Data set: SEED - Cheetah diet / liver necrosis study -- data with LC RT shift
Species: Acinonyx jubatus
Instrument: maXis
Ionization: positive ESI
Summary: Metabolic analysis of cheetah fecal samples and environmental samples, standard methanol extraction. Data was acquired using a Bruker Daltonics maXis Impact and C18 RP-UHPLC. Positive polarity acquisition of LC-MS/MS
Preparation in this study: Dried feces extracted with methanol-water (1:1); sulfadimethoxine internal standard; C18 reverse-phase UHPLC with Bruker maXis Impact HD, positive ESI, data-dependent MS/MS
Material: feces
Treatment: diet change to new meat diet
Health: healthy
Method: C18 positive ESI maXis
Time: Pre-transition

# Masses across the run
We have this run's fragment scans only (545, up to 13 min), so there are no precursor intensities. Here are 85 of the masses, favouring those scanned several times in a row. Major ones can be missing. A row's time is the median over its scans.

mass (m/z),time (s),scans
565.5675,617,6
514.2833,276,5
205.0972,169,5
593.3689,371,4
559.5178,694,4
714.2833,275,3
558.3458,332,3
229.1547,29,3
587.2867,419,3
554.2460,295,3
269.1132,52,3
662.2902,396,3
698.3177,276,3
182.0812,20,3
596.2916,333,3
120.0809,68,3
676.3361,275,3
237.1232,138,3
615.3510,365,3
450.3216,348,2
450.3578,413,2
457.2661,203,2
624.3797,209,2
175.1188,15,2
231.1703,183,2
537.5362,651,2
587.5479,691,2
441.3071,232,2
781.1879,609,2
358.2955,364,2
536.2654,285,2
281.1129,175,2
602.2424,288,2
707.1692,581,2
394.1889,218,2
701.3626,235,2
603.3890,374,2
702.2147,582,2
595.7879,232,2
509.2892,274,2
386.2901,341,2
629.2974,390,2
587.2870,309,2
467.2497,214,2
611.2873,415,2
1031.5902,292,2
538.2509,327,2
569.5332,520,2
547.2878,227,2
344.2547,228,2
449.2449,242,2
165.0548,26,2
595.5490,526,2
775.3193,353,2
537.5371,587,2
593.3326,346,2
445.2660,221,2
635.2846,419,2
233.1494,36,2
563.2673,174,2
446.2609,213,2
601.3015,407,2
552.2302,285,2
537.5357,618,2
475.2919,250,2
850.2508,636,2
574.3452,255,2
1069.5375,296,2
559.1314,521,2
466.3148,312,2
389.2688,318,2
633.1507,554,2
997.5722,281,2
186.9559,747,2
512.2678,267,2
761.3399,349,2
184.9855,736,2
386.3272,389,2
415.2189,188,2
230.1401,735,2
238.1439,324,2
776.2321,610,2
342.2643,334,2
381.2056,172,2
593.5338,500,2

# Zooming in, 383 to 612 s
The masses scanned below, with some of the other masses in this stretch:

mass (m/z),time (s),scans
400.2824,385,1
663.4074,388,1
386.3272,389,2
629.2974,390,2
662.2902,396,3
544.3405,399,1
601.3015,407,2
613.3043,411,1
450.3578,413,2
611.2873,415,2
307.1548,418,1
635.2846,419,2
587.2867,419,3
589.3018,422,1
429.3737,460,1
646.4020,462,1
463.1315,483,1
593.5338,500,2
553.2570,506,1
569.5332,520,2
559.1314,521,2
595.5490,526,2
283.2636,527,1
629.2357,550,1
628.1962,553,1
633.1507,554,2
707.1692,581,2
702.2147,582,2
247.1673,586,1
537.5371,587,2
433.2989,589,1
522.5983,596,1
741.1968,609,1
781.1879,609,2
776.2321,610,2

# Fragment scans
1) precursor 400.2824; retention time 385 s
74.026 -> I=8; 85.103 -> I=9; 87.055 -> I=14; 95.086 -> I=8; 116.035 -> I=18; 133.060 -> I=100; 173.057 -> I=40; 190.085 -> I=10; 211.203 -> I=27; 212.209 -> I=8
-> Tentatively CCCCCCCCCCCCCC(=O)NCC(=O)NC(CC(N)=O)C(=O)O or a related isomer (C20H37N3O5, [M+H]+). Class: Carboxylic acids and derivatives.
Fragment ions: 173.057 C6H9N2O4+; 133.060 C4H9N2O3+; 116.035 C4H6NO3+; 95.086 C7H11+; 87.055 C3H7N2O+

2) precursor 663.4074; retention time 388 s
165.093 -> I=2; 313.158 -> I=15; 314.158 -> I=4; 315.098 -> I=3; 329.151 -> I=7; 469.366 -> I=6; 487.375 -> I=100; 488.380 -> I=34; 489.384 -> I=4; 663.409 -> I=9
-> Ion C35H60NaO10+, likely [M+Na]+ of C35H60O10; structure open. Class: Steroids and steroid derivatives.
Fragment ions: 663.409 C35H60NaO10+ (precursor); 487.375 C29H52NaO4+ (loss of C6H8O6); 469.366 C29H50NaO3+ (loss of C6H10O7)

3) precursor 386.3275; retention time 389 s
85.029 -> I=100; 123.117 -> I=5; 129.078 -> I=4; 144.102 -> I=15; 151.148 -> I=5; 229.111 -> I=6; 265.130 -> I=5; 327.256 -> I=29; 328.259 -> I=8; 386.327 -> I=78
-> Tentative composition C22H44NO4+. This scan alone may not settle the call.
Fragment ions: 386.327 C22H44NO4+ (precursor); 151.148 C11H19+; 144.102 C7H14NO2+; 123.117 C9H15+; 85.029 C4H5O2+

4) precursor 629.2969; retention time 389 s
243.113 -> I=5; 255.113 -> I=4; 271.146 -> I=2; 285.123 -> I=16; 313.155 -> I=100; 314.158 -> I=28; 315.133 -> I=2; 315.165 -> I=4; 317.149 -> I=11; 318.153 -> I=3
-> Tentative composition C35H41N4O7+.
Fragment ions: 317.149 C17H21N2O4+; 313.155 C18H21N2O3+; 285.123 C16H17N2O3+; 243.113 C14H15N2O2+

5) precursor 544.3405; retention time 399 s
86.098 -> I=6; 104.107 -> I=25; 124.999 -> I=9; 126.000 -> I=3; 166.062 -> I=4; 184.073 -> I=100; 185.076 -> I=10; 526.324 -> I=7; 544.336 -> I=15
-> [M+H]+ of LPC 20:4, C28H50NO7P (rule-based lipid annotation).
Fragment ions: 544.336 C28H51NO7P+ (precursor); 184.073 C5H15NO4P+; 124.999 C2H6O4P+; 104.107 C5H14NO+

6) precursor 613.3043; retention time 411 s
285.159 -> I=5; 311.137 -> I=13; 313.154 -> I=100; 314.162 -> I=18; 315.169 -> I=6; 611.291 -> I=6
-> Ion C35H41N4O6+, likely [M+H]+ of C35H40N4O6; structure open.
Fragment ions: 314.162 C18H22N2O3+•; 313.154 C18H21N2O3+; 311.137 C15H21NO6+•
Chance of each structure for C35H40N4O6 [M+H]+: 0.35 C=CC1=C(C)C(=Cc2[nH]c(Cc3[nH]c(C=C4NC(=O)C(C)=C4C=C)c(C)c3CCC(=O)OC)c(CCC(=O)OC)c2C)NC1=O; 0.16 C=CC1=C(C)C(=O)NC1=Cc1[nH]c(Cc2[nH]c(C=C3NC(=O)C(C)=C3C=C)c(C)c2CCC(=O)OC)c(CCC(=O)OC)c1C; 0.08 C=CC1=C(C)C(=Cc2[nH]c(Cc3[nH]c(C=C4NC(=O)C(C=C)=C4C)c(C)c3CCC(=O)OC)c(CCC(=O)OC)c2C)NC1=O; 0.07 C=CC1=C(C)C(=O)NC1=Cc1[nH]c(Cc2[nH]c(C=C3NC(=O)C(C)=C3C=C)c(C)c2CC(C)C(=O)O)c(CC(C)C(=O)O)c1C; 0.05 C=CC1=C(C)C(=Cc2[nH]c(Cc3[nH]c(C=C4NC(=O)C(C=C)=C4C)c(C)c3C(C)CC(=O)O)c(C(C)CC(=O)O)c2C)NC1=O; 0.29 not listed

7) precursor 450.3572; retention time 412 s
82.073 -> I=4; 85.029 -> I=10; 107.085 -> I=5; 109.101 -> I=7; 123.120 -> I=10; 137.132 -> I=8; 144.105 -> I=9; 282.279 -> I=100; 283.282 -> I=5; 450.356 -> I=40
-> Tentative composition C27H48NO4+.
Fragment ions: 450.356 C27H48NO4+ (precursor); 282.279 C18H36NO+ (loss of C9H12O3); 137.132 C10H17+; 109.101 C8H13+; 107.085 C8H11+; 85.029 C4H5O2+

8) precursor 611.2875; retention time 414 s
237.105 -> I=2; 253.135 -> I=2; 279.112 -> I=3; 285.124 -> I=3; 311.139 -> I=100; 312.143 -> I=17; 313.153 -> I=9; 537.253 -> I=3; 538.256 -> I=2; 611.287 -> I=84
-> Ion C35H39N4O6+, likely [M+H]+ of C35H38N4O6; structure open.
Fragment ions: 611.287 C35H39N4O6+ (precursor); 311.139 C18H19N2O3+

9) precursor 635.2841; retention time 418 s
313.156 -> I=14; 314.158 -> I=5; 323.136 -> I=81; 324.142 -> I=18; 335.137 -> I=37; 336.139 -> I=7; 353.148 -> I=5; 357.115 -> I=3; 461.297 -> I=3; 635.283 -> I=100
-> Ion C35H40N4NaO6+, likely [M+Na]+ of C35H40N4O6; structure open.
Fragment ions: 635.283 C35H40N4NaO6+ (precursor); 353.148 C18H22N2NaO4+; 335.137 C18H20N2NaO3+; 313.156 C21H22NaO+
Chance of each structure for C35H40N4O6 [M+Na]+: 0.24 C=CC1=C(C)C(=Cc2[nH]c(Cc3[nH]c(C=C4NC(=O)C(C)=C4C=C)c(C)c3CCC(=O)OC)c(CCC(=O)OC)c2C)NC1=O; 0.19 C=CC1=C(C)C(=O)NC1=Cc1[nH]c(Cc2[nH]c(C=C3NC(=O)C(C)=C3C=C)c(C)c2CCC(=O)OC)c(CCC(=O)OC)c1C; 0.06 C=CC1=C(C)C(=O)NC1=Cc1[nH]c(Cc2[nH]c(C=C3NC(=O)C(C)=C3C=C)c(C)c2CC(C)C(=O)O)c(CC(C)C(=O)O)c1C; 0.05 C=CC1=C(C)C(=Cc2[nH]c(Cc3[nH]c(C=C4NC(=O)C(C=C)=C4C)c(C)c3CCC(=O)OC)c(CCC(=O)OC)c2C)NC1=O; 0.46 not listed

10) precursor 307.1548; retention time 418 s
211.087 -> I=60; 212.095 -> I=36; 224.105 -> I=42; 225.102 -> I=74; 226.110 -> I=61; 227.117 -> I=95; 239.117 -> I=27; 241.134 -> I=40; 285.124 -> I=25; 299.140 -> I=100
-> Likely metal adduct ion.

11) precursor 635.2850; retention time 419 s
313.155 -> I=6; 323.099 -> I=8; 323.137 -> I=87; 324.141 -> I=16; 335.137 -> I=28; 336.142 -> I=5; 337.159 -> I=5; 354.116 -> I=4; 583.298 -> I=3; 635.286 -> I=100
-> Ion C35H40N4NaO6+, likely [M+Na]+ of C35H40N4O6; structure open.
Fragment ions: 635.286 C35H40N4NaO6+ (precursor); 337.159 C25H21O+; 335.137 C18H20N2NaO3+; 323.137 C17H20N2NaO3+; 323.099 C13H15N4O6+; 313.155 C18H21N2O3+
Chance of each structure for C35H40N4O6 [M+Na]+: 0.24 C=CC1=C(C)C(=Cc2[nH]c(Cc3[nH]c(C=C4NC(=O)C(C)=C4C=C)c(C)c3CCC(=O)OC)c(CCC(=O)OC)c2C)NC1=O; 0.19 C=CC1=C(C)C(=O)NC1=Cc1[nH]c(Cc2[nH]c(C=C3NC(=O)C(C)=C3C=C)c(C)c2CCC(=O)OC)c(CCC(=O)OC)c1C; 0.06 C=CC1=C(C)C(=O)NC1=Cc1[nH]c(Cc2[nH]c(C=C3NC(=O)C(C)=C3C=C)c(C)c2CC(C)C(=O)O)c(CC(C)C(=O)O)c1C; 0.05 C=CC1=C(C)C(=Cc2[nH]c(Cc3[nH]c(C=C4NC(=O)C(C=C)=C4C)c(C)c3CCC(=O)OC)c(CCC(=O)OC)c2C)NC1=O; 0.46 not listed

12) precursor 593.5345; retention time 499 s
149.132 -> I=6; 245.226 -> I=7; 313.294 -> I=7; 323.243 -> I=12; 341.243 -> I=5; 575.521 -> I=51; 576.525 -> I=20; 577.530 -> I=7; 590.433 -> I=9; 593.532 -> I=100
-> Low-mass fragments fit 149.132 C11H17+. No confident formula. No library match.

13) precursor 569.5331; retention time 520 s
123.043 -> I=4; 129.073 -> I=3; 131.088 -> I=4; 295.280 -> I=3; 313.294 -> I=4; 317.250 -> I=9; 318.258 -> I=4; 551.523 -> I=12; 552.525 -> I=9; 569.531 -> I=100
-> Likely inorganic or metal-containing ion. This scan alone may not settle the call.

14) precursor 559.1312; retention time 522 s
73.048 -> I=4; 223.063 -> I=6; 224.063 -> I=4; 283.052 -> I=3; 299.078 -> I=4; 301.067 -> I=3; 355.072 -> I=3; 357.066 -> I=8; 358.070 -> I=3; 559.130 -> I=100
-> Likely siloxane background ion. This scan alone may not settle the call.

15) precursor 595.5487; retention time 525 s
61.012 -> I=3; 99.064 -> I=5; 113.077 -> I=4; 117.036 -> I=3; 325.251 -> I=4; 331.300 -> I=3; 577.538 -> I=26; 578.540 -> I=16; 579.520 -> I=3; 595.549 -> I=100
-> Precursor loses H2O to 577.538. No confident formula. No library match.

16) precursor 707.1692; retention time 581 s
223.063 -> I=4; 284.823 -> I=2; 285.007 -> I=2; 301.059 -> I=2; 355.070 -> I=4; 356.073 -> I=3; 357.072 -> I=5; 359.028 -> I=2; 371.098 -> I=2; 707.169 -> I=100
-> Likely siloxane background ion. This scan alone may not settle the call.

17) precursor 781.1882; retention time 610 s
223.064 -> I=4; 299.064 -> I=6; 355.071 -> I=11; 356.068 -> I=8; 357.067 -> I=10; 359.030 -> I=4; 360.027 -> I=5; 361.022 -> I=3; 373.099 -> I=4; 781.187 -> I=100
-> No confident formula. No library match.

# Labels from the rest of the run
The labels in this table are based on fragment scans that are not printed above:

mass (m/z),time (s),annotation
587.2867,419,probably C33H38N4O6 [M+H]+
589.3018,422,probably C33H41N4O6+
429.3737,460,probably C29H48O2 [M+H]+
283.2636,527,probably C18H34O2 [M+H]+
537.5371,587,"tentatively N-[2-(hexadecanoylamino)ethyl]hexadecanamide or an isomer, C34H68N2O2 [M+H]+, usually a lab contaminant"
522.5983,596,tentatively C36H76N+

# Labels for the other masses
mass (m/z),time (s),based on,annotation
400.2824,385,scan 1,"tentatively CCCCCCCCCCCCCC(=O)NCC(=O)NC(CC(N)=O)C(=O)O or an isomer, C20H37N3O5 [M+H]+"
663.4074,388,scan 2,probably C35H60O10 [M+Na]+
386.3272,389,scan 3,tentatively C22H44NO4+
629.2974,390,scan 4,tentatively C35H41N4O7+
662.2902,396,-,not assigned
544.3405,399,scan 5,"LPC 20:4, C28H50NO7P [M+H]+"
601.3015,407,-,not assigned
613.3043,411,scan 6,probably C35H40N4O6 [M+H]+
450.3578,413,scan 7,tentatively C27H48NO4+
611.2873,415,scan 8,probably C35H38N4O6 [M+H]+
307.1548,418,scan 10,probably a metal adduct ion
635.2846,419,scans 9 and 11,probably C35H40N4O6 [M+Na]+
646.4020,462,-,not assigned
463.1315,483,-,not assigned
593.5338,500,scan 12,not assigned
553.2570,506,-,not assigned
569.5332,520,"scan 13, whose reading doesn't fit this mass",not assigned
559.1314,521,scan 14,probably a siloxane background ion
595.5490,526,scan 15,not assigned
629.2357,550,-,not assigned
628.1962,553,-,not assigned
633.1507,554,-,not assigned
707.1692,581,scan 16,probably a siloxane background ion
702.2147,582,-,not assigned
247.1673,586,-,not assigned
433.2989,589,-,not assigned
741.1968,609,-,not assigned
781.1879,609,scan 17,not assigned
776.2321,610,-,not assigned